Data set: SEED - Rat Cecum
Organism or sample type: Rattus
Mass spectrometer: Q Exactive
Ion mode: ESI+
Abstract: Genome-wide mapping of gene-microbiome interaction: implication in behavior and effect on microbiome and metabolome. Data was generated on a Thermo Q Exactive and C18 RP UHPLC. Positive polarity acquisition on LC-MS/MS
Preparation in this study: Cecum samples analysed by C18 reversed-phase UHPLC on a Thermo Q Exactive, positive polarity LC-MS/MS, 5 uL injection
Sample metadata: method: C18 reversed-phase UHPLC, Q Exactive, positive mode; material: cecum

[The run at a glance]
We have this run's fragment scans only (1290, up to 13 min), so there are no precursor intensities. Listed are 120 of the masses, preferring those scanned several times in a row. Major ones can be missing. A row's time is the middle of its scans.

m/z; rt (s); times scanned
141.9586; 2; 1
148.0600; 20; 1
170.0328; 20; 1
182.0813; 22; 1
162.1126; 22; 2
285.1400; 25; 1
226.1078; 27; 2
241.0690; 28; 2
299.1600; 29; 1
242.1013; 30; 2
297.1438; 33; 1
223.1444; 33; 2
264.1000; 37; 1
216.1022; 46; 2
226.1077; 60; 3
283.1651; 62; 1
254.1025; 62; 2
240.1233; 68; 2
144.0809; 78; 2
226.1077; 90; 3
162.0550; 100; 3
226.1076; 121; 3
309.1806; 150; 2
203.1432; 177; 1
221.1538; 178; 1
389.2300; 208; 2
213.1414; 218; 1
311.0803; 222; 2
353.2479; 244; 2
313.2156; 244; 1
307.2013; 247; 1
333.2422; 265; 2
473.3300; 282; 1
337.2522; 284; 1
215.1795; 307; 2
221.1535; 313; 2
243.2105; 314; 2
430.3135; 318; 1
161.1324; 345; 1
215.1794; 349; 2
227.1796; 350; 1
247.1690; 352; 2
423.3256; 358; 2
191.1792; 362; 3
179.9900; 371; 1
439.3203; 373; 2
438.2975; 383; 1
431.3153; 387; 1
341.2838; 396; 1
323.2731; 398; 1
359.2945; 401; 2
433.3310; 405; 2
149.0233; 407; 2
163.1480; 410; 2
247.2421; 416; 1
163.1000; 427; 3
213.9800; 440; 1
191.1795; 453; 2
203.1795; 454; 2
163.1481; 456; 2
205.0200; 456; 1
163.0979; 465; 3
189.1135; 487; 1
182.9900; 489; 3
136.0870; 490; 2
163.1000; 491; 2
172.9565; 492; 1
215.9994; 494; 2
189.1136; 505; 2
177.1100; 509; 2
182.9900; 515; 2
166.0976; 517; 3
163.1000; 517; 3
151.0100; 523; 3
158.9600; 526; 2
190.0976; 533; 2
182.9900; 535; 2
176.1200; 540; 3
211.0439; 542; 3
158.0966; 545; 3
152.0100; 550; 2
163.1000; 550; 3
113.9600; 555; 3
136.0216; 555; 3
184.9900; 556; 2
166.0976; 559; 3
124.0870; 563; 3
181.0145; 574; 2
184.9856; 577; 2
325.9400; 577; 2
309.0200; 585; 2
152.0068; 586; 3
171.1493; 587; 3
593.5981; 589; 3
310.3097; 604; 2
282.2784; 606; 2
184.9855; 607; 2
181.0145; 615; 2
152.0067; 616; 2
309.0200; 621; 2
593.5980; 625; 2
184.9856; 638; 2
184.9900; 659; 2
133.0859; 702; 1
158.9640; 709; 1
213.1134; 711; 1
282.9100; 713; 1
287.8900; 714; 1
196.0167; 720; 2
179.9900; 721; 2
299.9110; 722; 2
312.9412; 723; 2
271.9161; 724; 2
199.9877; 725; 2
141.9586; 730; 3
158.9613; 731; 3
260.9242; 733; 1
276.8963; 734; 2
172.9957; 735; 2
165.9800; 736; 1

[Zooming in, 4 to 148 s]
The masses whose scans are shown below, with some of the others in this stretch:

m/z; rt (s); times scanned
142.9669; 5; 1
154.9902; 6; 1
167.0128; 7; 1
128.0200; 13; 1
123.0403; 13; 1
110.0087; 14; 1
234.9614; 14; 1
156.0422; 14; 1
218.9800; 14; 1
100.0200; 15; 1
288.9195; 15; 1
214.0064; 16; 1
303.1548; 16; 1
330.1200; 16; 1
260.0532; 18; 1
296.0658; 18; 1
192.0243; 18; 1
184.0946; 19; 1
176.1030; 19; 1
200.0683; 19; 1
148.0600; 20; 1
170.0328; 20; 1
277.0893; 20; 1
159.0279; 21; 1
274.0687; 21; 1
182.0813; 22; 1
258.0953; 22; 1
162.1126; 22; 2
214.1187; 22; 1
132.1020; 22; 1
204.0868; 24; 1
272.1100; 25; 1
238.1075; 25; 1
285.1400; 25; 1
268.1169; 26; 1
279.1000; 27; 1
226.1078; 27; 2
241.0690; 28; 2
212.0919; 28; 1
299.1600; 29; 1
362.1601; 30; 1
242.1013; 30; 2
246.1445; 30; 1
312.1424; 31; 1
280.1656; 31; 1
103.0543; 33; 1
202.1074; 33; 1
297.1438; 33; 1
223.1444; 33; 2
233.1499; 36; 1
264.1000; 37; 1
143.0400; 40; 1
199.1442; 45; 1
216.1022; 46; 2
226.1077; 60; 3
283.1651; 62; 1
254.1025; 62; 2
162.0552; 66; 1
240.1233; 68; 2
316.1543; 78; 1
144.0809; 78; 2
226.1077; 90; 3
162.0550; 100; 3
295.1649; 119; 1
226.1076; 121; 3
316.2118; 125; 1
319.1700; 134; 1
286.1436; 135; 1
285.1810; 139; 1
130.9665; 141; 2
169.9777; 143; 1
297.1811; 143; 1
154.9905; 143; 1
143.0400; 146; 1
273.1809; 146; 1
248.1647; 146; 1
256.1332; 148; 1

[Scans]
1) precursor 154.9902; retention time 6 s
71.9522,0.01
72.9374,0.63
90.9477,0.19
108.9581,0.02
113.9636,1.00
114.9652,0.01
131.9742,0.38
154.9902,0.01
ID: Likely inorganic or metal-containing ion.

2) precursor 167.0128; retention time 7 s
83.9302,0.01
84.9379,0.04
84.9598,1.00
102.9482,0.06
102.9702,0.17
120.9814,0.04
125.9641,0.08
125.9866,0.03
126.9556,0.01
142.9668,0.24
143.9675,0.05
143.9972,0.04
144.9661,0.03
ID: Likely inorganic or metal-containing ion.

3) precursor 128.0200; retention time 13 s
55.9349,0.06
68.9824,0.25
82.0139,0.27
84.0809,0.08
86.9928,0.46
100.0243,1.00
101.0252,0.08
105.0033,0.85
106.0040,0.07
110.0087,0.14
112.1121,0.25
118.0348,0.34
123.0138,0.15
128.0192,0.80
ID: Probably not a sample metabolite as such: magnesium adduct ion, MgC3H6NO3+.

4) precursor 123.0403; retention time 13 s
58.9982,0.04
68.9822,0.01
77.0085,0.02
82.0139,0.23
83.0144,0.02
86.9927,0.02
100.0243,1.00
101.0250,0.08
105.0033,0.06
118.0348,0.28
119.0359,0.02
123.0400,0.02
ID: Probably not a sample metabolite as such: magnesium adduct ion, MgC4H7N2O+.

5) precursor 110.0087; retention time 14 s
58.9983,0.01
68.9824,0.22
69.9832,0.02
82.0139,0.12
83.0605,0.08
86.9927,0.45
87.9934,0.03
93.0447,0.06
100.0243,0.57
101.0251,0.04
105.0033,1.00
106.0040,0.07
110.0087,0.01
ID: Probably not a sample metabolite as such: magnesium adduct ion, MgC3H4NO2+.

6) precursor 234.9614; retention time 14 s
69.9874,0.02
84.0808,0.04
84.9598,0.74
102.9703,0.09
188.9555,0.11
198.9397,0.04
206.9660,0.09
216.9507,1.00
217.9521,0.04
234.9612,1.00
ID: Likely inorganic or metal-containing ion.

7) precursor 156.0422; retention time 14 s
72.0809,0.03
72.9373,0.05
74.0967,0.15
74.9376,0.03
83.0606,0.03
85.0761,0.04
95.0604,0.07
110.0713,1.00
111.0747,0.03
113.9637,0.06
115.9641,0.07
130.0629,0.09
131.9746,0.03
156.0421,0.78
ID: Likely inorganic or metal-containing ion. This scan alone may not settle the call.

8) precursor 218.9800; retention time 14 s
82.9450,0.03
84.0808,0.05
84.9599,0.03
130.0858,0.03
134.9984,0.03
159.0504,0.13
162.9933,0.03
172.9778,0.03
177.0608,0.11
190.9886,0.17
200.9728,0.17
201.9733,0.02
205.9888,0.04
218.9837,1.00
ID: Likely inorganic or metal-containing ion. This scan alone may not settle the call.

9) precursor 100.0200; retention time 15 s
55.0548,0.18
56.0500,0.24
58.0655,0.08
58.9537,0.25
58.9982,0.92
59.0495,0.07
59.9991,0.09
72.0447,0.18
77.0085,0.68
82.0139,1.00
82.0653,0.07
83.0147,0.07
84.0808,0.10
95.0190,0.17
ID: Not annotated.

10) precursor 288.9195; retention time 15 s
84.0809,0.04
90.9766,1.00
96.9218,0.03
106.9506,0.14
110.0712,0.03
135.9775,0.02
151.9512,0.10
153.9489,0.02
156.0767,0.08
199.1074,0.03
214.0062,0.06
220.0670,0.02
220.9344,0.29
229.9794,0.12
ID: Likely inorganic or metal-containing ion.

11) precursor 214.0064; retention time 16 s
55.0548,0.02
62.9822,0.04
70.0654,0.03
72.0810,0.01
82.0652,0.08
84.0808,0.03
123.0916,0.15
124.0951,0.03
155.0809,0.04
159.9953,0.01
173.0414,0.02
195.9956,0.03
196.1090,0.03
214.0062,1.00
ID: Precursor loses H2O to 195.9956.

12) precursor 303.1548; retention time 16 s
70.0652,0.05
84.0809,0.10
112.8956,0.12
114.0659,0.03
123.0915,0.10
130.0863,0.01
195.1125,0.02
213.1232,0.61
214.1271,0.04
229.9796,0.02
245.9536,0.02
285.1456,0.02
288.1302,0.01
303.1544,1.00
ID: Best ion formula, uncertain: C13H23N2O6+. This ion alone may not settle the call.
Fragment ions:
70.0652 = C4H8N+
84.0809 = C5H10N+
123.0915 = C7H11N2+
213.1232 = C10H17N2O3+ (C3H6O3 lost)
303.1544 = precursor

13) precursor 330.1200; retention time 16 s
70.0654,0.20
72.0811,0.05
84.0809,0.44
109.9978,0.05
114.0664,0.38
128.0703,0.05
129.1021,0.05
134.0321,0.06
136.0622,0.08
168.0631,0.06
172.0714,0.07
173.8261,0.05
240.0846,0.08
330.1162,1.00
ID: Ranked ion formulas (unconfirmed): C15H16N5O4+ 0.72. Top candidate: [M+H]+ of C15H15N5O4. Assuming C15H16N5O4+: assigned ions: 172.0714 C6H10N3O3+, 136.0622 C5H6N5+, 128.0703 C6H10NO2+, 114.0664 C4H8N3O+, 109.9978 C3N3O2+, 84.0809 C5H10N+, 72.0811 C4H10N+, 70.0654 C4H8N+.

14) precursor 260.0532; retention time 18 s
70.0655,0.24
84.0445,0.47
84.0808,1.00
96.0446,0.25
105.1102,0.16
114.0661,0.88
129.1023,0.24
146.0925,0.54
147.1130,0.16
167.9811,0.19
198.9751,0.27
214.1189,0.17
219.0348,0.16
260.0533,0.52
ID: Best ion formula, uncertain: C11H11NNaO5+. This ion alone may not settle the call.

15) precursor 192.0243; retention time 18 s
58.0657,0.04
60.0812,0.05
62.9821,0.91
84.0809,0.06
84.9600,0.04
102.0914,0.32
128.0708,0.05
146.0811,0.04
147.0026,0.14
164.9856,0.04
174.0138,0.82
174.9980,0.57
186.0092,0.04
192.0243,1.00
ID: Precursor loses NH3 to 174.9980, H2O to 174.0138, CH3NO to 147.0026, C5H7NO3 to 62.9821.

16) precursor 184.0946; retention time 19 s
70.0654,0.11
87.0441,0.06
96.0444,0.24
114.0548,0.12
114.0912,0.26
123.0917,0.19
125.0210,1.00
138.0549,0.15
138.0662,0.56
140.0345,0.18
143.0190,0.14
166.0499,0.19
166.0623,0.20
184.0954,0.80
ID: [M+Na]+ of C7H15NO3; best candidate, uncertain: Carnitine, C[N+](C)(C)CC(O)CC(=O)O.
Fragment ions:
70.0654 = C4H8N+
87.0441 = C4H7O2+ (C3H8NNaO lost)
96.0444 = C5H6NO+
114.0548 = C5H8NO2+
114.0912 = C6H12NO+ (CH3NaO2 lost)
125.0210 = C4H6NaO3+ (C3H9N lost)
184.0954 = precursor
Structure candidates for C7H16NO3 [M+Na]+, most likely first:
Carnitine, C[N+](C)(C)CC(O)CC(=O)O 0.54
not listed 0.46

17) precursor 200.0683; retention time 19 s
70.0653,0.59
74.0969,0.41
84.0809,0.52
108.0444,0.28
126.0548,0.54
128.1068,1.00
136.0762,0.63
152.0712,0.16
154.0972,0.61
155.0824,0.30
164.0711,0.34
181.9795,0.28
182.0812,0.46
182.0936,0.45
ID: Elutes with scan 16, and together they fit one molecule, C7H15NO3, as [M+Na]+ there and [M+K]+ here. So this ion is probably C7H15KNO3+.

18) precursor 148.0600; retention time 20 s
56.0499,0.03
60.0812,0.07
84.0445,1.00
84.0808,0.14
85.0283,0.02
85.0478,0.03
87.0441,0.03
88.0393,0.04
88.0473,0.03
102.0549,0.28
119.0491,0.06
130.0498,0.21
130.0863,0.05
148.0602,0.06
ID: C5H9NO4, seen as [M+H]+. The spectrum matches glutamic acid, C(N)(CCC(=O)O)C(=O)O (MSI level 2). No standard was run, so an isomer is possible. Compound class: Organic acids and derivatives > Carboxylic acids and derivatives.
Fragment ions:
56.0499 = C3H6N+ (C2H4O4 lost)
84.0445 = C4H6NO+ (CH2O2 + H2O lost)
85.0283 = C4H5O2+ (CH5NO2 lost)
102.0549 = C4H8NO2+ (CH2O2 lost)
130.0498 = C5H8NO3+ (H2O lost)
148.0602 = precursor

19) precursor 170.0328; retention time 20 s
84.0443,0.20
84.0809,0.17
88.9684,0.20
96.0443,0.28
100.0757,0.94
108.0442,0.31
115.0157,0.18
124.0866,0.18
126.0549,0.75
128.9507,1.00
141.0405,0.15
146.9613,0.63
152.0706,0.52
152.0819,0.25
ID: Likely inorganic or metal-containing ion. This scan alone may not settle the call.

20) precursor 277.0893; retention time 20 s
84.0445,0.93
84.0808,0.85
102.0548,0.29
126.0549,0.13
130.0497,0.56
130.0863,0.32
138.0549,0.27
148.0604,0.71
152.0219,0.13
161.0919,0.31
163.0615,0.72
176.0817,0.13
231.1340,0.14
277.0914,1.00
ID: By mass alone: 161.0919 C6H13N2O3+, 148.0604 C5H10NO4+, 138.0549 C7H8NO2+, 130.0863 C6H12NO2+, 130.0497 C5H8NO3+, 126.0549 C6H8NO2+, 102.0548 C4H8NO2+, 84.0808 C5H10N+, 84.0445 C4H6NO+.

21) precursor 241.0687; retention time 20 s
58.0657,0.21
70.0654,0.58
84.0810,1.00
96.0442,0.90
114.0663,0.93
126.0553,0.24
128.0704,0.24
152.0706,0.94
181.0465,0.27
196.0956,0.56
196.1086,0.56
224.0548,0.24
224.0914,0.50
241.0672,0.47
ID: Precursor loses C2H4O2 to 181.0465. By mass alone: 114.0663 C4H8N3O+, 96.0442 C5H6NO+, 70.0654 C4H8N+, 58.0657 C3H8N+.

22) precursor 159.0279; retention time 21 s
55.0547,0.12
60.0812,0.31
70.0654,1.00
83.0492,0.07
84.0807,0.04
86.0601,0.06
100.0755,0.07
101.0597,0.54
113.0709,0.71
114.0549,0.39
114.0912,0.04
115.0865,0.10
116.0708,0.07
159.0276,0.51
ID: Best ion formula, uncertain: C5H4N4NaO+. May be an in-source fragment. Much of the strong signal is not assigned to this ion.

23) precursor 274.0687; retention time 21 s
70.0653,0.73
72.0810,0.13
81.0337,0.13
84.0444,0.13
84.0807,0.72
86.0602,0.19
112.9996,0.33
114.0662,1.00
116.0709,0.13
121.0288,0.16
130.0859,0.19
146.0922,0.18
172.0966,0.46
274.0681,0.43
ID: Best ion formula, uncertain: C9H17KNO6+. This ion alone may not settle the call.
Fragment ions:
70.0653 = C4H8N+
72.0810 = C4H10N+
81.0337 = C5H5O+
84.0444 = C4H6NO+
84.0807 = C5H10N+
86.0602 = C4H8NO+
112.9996 = C3H6KO2+
121.0288 = C7H5O2+
130.0859 = C6H12NO2+
172.0966 = C8H14NO3+
274.0681 = precursor

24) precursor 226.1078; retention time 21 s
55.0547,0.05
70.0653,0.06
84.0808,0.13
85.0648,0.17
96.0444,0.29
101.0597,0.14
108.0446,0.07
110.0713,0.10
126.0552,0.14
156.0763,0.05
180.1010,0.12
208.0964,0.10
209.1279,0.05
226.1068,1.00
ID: Ion C11H16NO4+, likely [M+H]+ of C11H15NO4; structure open.
Fragment ions:
55.0547 = C4H7+
70.0653 = C4H8N+
84.0808 = C5H10N+
85.0648 = C5H9O+
96.0444 = C5H6NO+
101.0597 = C5H9O2+
108.0446 = C6H6NO+
126.0552 = C6H8NO2+
180.1010 = C10H14NO2+ (CH2O2 lost)
208.0964 = C11H14NO3+ (H2O lost)
226.1068 = precursor

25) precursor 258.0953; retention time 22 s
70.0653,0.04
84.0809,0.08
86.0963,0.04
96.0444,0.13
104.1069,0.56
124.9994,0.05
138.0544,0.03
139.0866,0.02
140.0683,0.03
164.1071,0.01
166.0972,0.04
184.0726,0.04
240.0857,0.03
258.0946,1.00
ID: Ion C9H17NNaO6+, likely [M+Na]+ of C9H17NO6; structure open. This ion alone may not settle the call.
Fragment ions:
70.0653 = C4H8N+
84.0809 = C5H10N+
86.0963 = C5H12N+
96.0444 = C5H6NO+
104.1069 = C5H14NO+
138.0544 = C7H8NO2+
140.0683 = C5H11NNaO2+
258.0946 = precursor

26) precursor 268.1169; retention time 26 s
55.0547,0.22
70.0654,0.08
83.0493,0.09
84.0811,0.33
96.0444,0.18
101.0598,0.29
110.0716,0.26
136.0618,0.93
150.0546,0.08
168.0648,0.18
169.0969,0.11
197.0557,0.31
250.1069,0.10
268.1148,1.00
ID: Precursor loses H2O to 250.1069. By mass alone: 136.0618 C5H6N5+, 110.0716 C5H8N3+, 101.0598 C5H9O2+, 96.0444 C5H6NO+, 84.0811 C5H10N+, 83.0493 C5H7O+, 70.0654 C4H8N+, 55.0547 C4H7+.

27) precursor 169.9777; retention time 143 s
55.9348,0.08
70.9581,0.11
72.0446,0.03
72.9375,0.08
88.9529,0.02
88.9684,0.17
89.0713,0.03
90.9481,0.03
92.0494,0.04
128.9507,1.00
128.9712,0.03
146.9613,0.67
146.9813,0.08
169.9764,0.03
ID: Likely inorganic or metal-containing ion.

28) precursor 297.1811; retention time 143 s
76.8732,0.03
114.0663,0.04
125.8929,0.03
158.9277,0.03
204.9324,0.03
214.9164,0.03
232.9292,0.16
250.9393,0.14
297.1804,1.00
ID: Likely inorganic or metal-containing ion.

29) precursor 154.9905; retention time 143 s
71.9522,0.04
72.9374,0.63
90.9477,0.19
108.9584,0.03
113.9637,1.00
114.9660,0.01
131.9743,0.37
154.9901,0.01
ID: Likely inorganic or metal-containing ion.

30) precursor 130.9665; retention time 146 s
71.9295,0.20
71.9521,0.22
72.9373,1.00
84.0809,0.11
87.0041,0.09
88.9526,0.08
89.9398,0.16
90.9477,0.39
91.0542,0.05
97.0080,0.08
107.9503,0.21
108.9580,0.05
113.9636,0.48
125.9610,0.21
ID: Likely inorganic or metal-containing ion.

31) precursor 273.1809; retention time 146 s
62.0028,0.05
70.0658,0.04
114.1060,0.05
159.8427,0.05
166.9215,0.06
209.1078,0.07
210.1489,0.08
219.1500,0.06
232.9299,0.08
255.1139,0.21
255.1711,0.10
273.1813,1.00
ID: Best ion formula, uncertain: C13H25N2O4+. This scan alone may not settle the call.

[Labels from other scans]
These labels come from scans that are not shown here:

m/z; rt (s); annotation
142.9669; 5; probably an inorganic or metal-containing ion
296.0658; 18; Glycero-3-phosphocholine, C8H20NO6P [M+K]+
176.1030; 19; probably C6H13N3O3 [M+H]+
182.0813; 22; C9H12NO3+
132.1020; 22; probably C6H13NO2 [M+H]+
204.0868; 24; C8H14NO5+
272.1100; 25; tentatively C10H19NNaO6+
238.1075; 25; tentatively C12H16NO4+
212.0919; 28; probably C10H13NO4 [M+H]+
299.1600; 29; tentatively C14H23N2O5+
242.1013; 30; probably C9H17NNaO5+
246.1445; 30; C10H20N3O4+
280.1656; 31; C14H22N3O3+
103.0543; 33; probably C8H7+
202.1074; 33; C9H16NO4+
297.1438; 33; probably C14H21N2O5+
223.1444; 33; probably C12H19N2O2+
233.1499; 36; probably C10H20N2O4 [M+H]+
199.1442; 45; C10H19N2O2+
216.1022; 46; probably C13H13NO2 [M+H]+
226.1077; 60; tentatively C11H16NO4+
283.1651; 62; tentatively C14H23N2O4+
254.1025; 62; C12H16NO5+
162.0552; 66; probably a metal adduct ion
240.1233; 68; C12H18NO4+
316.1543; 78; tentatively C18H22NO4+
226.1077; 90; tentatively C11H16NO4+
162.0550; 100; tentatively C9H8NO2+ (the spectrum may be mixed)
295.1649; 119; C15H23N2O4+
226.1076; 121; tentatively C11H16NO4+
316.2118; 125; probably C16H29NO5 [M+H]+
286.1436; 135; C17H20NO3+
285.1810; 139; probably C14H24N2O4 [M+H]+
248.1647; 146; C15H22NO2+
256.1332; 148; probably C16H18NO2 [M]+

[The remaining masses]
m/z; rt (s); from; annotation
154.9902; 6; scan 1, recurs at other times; probably an inorganic or metal-containing ion (perhaps background, or a peak's tail)
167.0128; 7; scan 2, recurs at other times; probably an inorganic or metal-containing ion (perhaps background, or a peak's tail)
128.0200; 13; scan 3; probably a magnesium adduct ion
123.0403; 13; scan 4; probably a magnesium adduct ion
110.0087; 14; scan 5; probably a magnesium adduct ion
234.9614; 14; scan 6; probably an inorganic or metal-containing ion
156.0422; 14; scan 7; probably an inorganic or metal-containing ion
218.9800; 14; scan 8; probably an inorganic or metal-containing ion
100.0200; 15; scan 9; not assigned
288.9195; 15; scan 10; probably an inorganic or metal-containing ion
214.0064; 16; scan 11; not assigned
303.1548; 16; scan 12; tentatively C13H23N2O6+
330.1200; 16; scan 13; not assigned
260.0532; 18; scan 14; tentatively C11H11NNaO5+
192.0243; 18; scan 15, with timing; probably [M+2Na-H]+ of the molecule that gives 148.0600 (putatively glutamic acid)
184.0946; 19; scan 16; tentatively Carnitine, C7H15NO3 [M+Na]+
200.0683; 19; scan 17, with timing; probably [M+K]+ of the molecule that gives 184.0946 (tentatively Carnitine)
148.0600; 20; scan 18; putatively glutamic acid, C5H9NO4 [M+H]+
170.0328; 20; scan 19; probably an inorganic or metal-containing ion
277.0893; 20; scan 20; not assigned
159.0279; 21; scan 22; tentatively C5H4N4NaO+ (the spectrum may be mixed)
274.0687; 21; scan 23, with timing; probably [M+K]+ of the molecule that gives 258.0953 (C9H17NO6)
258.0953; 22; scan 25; probably C9H17NO6 [M+Na]+
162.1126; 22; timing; probably [M+H]+ of the molecule that gives 184.0946 (tentatively Carnitine)
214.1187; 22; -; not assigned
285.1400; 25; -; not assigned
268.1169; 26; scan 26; not assigned
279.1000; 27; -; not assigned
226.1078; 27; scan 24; probably C11H15NO4 [M+H]+
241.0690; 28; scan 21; not assigned
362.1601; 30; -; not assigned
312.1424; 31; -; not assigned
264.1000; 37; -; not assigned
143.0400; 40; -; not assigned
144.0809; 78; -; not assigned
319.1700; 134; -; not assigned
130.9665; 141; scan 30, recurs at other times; probably an inorganic or metal-containing ion (perhaps background, or a peak's tail)
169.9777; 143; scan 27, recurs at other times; probably an inorganic or metal-containing ion (perhaps background, or a peak's tail)
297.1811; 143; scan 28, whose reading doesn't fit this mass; not assigned
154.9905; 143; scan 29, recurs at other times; probably an inorganic or metal-containing ion (perhaps background, or a peak's tail)
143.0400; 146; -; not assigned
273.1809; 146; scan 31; tentatively C13H25N2O4+

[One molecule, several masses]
- At 19 s, 3 masses probably come from one molecule, tentatively Carnitine (C7H15NO3): 184.0946 [M+Na]+, 162.1126 [M+H]+ and 200.0683 [M+K]+.
- At 20 s, 2 masses probably come from one molecule, putatively glutamic acid (C5H9NO4): 148.0600 [M+H]+ and 192.0243 [M+2Na-H]+.
- At 22 s, 2 masses probably come from one molecule, C9H17NO6: 258.0953 [M+Na]+ and 274.0687 [M+K]+.